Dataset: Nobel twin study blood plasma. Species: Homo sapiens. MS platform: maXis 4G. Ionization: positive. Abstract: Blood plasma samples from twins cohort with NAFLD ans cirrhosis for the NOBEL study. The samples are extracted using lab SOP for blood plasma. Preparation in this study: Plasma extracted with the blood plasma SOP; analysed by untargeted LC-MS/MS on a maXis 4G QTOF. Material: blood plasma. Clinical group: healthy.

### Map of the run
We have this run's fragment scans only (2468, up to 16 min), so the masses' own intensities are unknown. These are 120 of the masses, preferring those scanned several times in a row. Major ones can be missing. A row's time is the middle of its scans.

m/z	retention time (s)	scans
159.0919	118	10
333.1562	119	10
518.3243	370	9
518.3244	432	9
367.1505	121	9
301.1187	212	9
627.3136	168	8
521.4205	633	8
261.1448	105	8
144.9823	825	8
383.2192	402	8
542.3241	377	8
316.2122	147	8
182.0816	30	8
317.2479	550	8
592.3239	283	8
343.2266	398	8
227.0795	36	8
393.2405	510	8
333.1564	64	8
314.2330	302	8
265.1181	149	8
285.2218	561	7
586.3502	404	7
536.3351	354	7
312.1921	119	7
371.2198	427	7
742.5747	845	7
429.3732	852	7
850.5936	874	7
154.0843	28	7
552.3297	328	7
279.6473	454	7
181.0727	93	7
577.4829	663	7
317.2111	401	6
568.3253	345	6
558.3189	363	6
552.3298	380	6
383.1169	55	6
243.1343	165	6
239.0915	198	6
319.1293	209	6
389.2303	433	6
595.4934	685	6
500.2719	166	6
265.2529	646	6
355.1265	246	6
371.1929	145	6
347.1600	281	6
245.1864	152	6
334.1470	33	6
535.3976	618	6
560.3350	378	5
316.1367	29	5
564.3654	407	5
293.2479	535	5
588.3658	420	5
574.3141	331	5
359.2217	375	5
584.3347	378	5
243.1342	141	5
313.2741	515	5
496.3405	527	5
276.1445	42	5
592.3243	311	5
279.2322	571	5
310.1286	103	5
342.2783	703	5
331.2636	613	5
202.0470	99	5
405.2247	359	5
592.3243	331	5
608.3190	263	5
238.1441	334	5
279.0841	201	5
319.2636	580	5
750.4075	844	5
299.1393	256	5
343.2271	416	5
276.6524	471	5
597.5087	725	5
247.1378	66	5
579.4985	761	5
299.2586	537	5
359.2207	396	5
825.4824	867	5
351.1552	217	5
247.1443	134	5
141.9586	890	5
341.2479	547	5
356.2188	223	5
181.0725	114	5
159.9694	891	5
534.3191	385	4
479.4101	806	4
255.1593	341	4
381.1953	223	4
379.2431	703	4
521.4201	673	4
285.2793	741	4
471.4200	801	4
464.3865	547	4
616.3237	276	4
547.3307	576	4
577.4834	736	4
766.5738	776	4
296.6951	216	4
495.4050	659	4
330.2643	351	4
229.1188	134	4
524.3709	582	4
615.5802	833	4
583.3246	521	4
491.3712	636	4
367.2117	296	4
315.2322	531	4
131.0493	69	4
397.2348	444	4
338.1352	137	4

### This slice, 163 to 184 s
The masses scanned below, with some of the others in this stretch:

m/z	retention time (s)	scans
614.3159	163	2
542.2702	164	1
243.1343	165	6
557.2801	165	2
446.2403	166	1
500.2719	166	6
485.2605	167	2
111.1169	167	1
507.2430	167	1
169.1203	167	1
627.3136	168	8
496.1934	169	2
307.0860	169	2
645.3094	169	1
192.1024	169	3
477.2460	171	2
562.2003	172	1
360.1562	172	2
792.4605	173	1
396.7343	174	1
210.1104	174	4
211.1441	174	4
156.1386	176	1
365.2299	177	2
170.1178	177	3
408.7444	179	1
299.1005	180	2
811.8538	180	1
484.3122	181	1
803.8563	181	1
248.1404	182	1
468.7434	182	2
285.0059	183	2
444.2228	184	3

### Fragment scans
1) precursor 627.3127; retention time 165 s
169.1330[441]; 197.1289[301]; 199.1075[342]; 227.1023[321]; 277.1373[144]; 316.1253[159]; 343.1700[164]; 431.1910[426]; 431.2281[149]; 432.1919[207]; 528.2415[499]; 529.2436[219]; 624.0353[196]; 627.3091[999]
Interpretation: No formula scored well. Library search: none.

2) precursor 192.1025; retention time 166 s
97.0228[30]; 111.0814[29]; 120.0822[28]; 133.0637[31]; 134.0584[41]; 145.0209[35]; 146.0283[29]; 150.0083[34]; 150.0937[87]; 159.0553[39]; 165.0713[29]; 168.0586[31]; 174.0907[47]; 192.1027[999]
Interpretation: The ion is C11H14NO2+. A better scan would help confirm this.

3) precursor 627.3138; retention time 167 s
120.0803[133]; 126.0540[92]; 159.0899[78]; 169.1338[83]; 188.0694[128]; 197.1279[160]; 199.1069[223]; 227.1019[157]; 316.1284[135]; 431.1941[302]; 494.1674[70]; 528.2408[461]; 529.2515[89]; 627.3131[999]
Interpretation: C31H43N6O8+; most likely C31H42N6O8 as [M+H]+. No structure assigned. A better scan would help confirm this. (p = 0.87).
Annotated peaks:
  627.3131 C31H43N6O8+ (precursor)
  494.1674 C26H26N2O8+•
  316.1284 C16H18N3O4+
  227.1019 C10H15N2O4+
  199.1069 C9H15N2O3+
  197.1279 C10H17N2O2+
  188.0694 C9H8N4O+•
  169.1338 C9H17N2O+
  120.0803 C8H10N+
Candidates for C31H42N6O8 [M+H]+, with the chance of each:
  CC(C)C(N)C(=O)N1CCCC1C(=O)N1CCCC1C(=O)NC(CCC(=O)O)C(=O)NC(Cc1c[nH]c2ccccc12)C(=O)O (in silico): 0.19
  not listed: 0.81

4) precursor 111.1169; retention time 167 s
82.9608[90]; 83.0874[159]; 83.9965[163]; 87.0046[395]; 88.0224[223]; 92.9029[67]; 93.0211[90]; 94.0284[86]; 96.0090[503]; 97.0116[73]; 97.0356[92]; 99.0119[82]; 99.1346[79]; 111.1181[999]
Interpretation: Best ion formula, uncertain: C8H15+. May be an in-source fragment. Much of the strong signal is not assigned to this ion.

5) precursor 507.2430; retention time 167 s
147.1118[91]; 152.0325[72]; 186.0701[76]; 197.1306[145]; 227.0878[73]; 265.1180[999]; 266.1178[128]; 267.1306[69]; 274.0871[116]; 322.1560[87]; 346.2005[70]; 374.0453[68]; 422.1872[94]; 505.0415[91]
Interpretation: Best ion formula, uncertain: C22H36N4NaO8+. Another ion of the same compound would help confirm this. (p = 0.88).
Annotated peaks:
  346.2005 C20H28NO4+
  322.1560 C19H20N3O2+
  274.0871 C18H12NO2+
  267.1306 C8H19N4O6+
  266.1178 C17H16NO2+
  265.1180 C13H17N2O4+
  227.0878 C6H15N2O7+
  152.0325 C5H7NNaO3+

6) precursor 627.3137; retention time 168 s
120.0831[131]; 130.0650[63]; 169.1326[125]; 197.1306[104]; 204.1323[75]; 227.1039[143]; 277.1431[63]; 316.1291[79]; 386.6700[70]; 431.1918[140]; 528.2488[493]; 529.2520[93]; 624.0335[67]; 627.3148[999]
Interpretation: C31H43N6O8+; most likely C31H42N6O8 as [M+H]+. No structure assigned. (p = 0.84). Class: Polypeptides. A better scan would help confirm this.
Annotated peaks:
  627.3148 C31H43N6O8+ (precursor)
  431.1918 C21H27N4O6+
  316.1291 C16H18N3O4+
  277.1431 C16H21O4+
  227.1039 C11H11N6+
  130.0650 C9H8N+
Candidates for C31H42N6O8 [M+H]+, with the chance of each:
  CC(C)C(N)C(=O)N1CCCC1C(=O)N1CCCC1C(=O)NC(CCC(=O)O)C(=O)NC(Cc1c[nH]c2ccccc12)C(=O)O (in silico): 0.19
  not listed: 0.81

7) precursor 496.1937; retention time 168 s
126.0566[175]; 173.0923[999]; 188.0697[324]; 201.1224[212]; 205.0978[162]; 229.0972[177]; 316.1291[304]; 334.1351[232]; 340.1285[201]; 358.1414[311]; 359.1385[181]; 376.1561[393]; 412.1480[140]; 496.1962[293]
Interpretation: Mass differences fit C6H12O6 to 316.1291. By mass alone: 173.0923 C7H13N2O3+. No formula scored well. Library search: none.

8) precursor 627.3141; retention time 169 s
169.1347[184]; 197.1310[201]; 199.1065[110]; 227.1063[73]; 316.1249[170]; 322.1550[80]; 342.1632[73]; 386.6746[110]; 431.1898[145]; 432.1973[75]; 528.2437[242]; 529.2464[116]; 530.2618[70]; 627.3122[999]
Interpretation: C31H43N6O8+; most likely C31H42N6O8 as [M+H]+. No structure assigned. (p = 0.86). Class: Polypeptides. A better scan would help confirm this.
Annotated peaks:
  627.3122 C31H43N6O8+ (precursor)
  530.2618 C26H36N5O7+ (loss of C5H7NO)
  431.1898 C16H27N6O8+
  342.1632 C10H24N5O8+
  322.1550 C19H20N3O2+
  316.1249 C11H18N5O6+
  227.1063 C15H15O2+
  199.1065 C7H13N5O2+•
Candidates for C31H42N6O8 [M+H]+, with the chance of each:
  CC(C)C(N)C(=O)N1CCCC1C(=O)N1CCCC1C(=O)NC(CCC(=O)O)C(=O)NC(Cc1c[nH]c2ccccc12)C(=O)O (in silico): 0.19
  not listed: 0.81

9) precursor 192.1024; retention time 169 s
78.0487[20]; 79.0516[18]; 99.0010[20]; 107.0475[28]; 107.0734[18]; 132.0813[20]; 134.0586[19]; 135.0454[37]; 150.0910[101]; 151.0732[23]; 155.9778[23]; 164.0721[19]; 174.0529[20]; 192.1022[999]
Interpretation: Best ion formula, uncertain: C11H14NO2+.

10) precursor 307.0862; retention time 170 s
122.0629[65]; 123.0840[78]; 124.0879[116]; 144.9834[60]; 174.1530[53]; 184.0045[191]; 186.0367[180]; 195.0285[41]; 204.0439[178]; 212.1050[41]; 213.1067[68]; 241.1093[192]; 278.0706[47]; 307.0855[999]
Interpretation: C13H15N4O3S+; most likely C13H14N4O3S as [M+H]+. No structure assigned. (p = 0.95). Class: Benzene and substituted derivatives.
Annotated peaks:
  307.0855 C13H15N4O3S+ (precursor)
  241.1093 C13H13N4O+ (loss of H2O2S)
  212.1050 C12H12N4+•
  204.0439 C6H10N3O3S+
  186.0367 C11H8NS+
  184.0045 C5H4N4O2S+•
  144.9834 C4H3NO3S+•
  124.0879 C6H10N3+
Candidates for C13H14N4O3S [M+H]+, with the chance of each:
  C=Nc1ccc(S(=O)(=O)Nc2nc(C)cc(C)n2)cc1O (in silico): 0.11
  formylsulfamethin, Cc1cc(NS(=O)(=O)c2ccc(NC=O)cc2)nc(C)n1: 0.04
  CC(=O)Nc1ccc(S(=O)(=O)Nc2nccc(C)n2)cc1: 0.04
  Cc1cc(C)nc(NS(=O)(=O)c2ccc(NC=O)cc2)n1: 0.04
  C=Nc1ccc(S(=O)(=O)Nc2nc(C)cc(C)n2)c(O)c1 (in silico): 0.03
  not listed: 0.74

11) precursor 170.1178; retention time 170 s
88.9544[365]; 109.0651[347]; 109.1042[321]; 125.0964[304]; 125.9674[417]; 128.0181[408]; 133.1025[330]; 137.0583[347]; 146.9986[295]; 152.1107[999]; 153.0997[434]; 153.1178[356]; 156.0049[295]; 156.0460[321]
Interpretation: Mass differences fit CH3NO to 125.0964. By mass alone: 125.0964 C8H13O+, 109.0651 C7H9O+. No formula scored well. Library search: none.

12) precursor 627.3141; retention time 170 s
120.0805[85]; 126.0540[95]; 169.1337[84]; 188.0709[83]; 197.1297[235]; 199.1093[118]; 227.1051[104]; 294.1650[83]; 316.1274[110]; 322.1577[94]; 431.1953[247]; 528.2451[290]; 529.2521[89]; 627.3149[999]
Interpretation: C31H43N6O8+; most likely C31H42N6O8 as [M+H]+. No structure assigned. A better scan would help confirm this. (p = 0.83).
Annotated peaks:
  627.3149 C31H43N6O8+ (precursor)
  529.2521 C26H35N5O7+•
  528.2451 C26H34N5O7+ (loss of C5H9NO)
  322.1577 C21H22O3+•
  188.0709 C11H10NO2+
  169.1337 C9H17N2O+
  126.0540 C4H6N4O+•
  120.0805 C8H10N+
Candidates for C31H42N6O8 [M+H]+, with the chance of each:
  CC(C)C(N)C(=O)N1CCCC1C(=O)N1CCCC1C(=O)NC(CCC(=O)O)C(=O)NC(Cc1c[nH]c2ccccc12)C(=O)O (in silico): 0.19
  not listed: 0.81

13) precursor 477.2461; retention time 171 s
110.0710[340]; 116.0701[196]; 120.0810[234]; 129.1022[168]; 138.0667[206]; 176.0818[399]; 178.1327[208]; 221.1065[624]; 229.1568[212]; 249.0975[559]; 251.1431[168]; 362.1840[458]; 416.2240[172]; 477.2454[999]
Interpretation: C22H33N6O6+; most likely C22H32N6O6 as [M+H]+. No structure assigned. (p = 0.83).
Annotated peaks:
  477.2454 C22H33N6O6+ (precursor)
  251.1431 C18H19O+
  249.0975 C11H13N4O3+
  229.1568 C14H19N3+•
  221.1065 C15H13N2+
  176.0818 C9H10N3O+
  138.0667 C6H8N3O+
  129.1022 C6H13N2O+
  120.0810 C8H10N+
  116.0701 C5H10NO2+
  110.0710 C5H8N3+
Candidates for C22H32N6O6 [M+H]+, with the chance of each:
  CC(C)CC(NC(=O)C(Cc1cnc[nH]1)NC(=O)C1CCC(=O)N1)C(=O)N1CCCC1C(=O)O (in silico): 0.14
  CCC(C)C(NC(=O)C(Cc1cnc[nH]1)NC(=O)C1CCC(=O)N1)C(=O)N1CCCC1C(=O)O (in silico): 0.05
  not listed: 0.81

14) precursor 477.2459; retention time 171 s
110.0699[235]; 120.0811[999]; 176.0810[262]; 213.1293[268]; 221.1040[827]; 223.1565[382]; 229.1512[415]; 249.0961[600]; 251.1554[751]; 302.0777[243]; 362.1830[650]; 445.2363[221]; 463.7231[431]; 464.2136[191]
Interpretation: Best ion formula, uncertain: C22H33N6O6+. (p = 0.53).
Annotated peaks:
  362.1830 C17H24N5O4+
  302.0777 C14H12N3O5+
  251.1554 C17H19N2+
  223.1565 C13H21NO2+•
  221.1040 C10H13N4O2+
  176.0810 C9H10N3O+
  120.0811 C8H10N+

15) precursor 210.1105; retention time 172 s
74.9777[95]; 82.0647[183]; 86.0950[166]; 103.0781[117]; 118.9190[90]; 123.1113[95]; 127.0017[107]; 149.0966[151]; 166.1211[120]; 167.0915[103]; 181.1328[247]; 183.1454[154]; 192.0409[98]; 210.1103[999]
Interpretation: The ion is C9H17NNaO3+. Another ion of the same compound would help confirm this.

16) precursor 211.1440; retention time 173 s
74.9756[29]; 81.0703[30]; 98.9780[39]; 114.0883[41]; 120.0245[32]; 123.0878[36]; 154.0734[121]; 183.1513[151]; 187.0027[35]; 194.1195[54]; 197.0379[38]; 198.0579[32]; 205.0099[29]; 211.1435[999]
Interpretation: Best ion formula, uncertain: C11H19N2O2+.

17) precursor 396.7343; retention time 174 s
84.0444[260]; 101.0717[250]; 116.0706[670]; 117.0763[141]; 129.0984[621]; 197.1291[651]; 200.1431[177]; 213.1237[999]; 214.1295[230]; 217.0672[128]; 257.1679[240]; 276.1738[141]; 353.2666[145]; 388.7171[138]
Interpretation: By mass alone: 116.0706 C5H10NO2+, 84.0444 C4H6NO+. No formula scored well. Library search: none.

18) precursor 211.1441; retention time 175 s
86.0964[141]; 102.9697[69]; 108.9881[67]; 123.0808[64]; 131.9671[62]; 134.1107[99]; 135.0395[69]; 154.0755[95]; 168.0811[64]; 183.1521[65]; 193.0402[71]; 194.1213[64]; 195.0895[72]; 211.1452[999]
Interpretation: C11H19N2O2+; most likely C11H18N2O2 as [M+H]+. No structure assigned.

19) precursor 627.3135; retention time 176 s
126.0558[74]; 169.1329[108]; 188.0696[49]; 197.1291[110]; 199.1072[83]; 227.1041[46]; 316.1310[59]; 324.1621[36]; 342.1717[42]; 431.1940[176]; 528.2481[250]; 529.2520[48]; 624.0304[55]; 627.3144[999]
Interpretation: C31H43N6O8+; most likely C31H42N6O8 as [M+H]+. No structure assigned. (p = 0.93).
Annotated peaks:
  627.3144 C31H43N6O8+ (precursor)
  342.1717 C21H20N5+
  324.1621 C23H20N2+•
  227.1041 C11H11N6+
  199.1072 C9H15N2O3+
  197.1291 C10H17N2O2+
  188.0696 C9H8N4O+•
  169.1329 C9H17N2O+
  126.0558 C6H8NO2+
Candidates for C31H42N6O8 [M+H]+, with the chance of each:
  CC(C)C(N)C(=O)N1CCCC1C(=O)N1CCCC1C(=O)NC(CCC(=O)O)C(=O)NC(Cc1c[nH]c2ccccc12)C(=O)O (in silico): 0.23
  not listed: 0.77

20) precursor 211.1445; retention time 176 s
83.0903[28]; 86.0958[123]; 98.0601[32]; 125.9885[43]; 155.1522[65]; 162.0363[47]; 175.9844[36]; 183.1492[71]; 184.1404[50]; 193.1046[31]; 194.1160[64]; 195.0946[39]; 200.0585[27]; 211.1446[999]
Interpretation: Best ion formula, uncertain: C11H19N2O2+.

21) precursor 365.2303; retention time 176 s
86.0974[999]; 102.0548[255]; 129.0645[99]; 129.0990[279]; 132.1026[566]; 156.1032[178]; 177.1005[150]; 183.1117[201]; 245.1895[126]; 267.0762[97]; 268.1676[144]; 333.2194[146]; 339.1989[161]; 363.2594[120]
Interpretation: By mass alone: 132.1026 C6H14NO2+, 102.0548 C4H8NO2+. No formula scored well. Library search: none.

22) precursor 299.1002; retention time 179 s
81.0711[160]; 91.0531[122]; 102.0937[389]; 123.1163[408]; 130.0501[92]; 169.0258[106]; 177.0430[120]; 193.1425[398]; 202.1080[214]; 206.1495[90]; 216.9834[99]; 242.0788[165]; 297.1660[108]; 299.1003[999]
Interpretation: The ion is C14H16N2NaO4+. Another ion of the same compound would help confirm this.

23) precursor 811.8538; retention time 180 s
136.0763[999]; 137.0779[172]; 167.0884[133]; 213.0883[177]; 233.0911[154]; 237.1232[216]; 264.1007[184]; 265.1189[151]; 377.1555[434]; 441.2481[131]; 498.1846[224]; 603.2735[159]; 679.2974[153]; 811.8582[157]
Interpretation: By mass alone: 136.0763 C8H10NO+. No formula scored well. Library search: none.

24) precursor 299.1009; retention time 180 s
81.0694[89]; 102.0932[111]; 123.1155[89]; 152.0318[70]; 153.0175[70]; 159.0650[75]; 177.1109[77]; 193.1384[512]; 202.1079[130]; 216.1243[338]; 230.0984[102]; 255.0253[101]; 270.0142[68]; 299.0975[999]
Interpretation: By mass alone: 81.0694 C6H9+. No formula scored well. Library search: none.

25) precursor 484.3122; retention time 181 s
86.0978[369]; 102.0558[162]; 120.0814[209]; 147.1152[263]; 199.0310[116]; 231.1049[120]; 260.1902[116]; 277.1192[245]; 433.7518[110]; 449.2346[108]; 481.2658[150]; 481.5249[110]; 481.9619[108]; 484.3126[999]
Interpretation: By mass alone: 120.0814 C8H10N+. No formula scored well. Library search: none.

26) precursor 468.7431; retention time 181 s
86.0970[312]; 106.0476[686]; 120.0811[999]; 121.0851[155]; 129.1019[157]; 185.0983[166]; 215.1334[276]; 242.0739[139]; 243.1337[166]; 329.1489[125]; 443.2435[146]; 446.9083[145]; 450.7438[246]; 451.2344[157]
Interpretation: By mass alone: 129.1019 C6H13N2O+, 120.0811 C8H10N+, 86.0970 C5H12N+. No formula scored well. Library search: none.

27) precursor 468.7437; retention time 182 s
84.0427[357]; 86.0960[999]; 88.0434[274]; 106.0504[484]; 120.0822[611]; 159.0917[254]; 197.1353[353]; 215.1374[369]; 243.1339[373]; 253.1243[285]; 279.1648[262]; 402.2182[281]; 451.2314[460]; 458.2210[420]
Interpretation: By mass alone: 159.0917 C10H11N2+, 106.0504 C3H8NO3+, 86.0960 C5H12N+. No formula scored well. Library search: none.

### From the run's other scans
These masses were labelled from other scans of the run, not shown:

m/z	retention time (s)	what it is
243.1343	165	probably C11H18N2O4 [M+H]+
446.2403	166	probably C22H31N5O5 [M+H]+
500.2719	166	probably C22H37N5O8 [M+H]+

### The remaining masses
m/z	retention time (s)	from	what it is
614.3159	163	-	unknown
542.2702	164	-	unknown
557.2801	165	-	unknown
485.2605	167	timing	probably [2M+H]+ of the molecule that gives 243.1343 (C11H18N2O4)
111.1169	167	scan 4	tentatively C8H15+ (the spectrum may be mixed)
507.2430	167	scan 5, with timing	probably [2M+Na]+ of the molecule that gives 243.1343 (C11H18N2O4)
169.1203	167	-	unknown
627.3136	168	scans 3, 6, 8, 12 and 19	probably C31H42N6O8 [M+H]+
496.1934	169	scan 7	unknown
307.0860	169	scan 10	probably C13H14N4O3S [M+H]+
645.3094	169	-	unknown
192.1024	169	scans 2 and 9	probably C11H14NO2+
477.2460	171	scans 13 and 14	probably C22H32N6O6 [M+H]+
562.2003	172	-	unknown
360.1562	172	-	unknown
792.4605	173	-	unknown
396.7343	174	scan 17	unknown
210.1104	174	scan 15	probably C9H17NNaO3+
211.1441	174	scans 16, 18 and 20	probably C11H18N2O2 [M+H]+
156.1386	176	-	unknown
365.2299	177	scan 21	unknown
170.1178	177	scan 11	unknown
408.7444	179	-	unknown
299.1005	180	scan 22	probably C14H16N2NaO4+
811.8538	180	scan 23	unknown
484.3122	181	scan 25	unknown
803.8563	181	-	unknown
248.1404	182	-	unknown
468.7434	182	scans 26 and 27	unknown
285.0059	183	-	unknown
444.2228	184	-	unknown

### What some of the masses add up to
- At 165 s, 3 masses probably come from one molecule, C11H18N2O4: 243.1343 [M+H]+, 485.2605 [2M+H]+ and 507.2430 [2M+Na]+.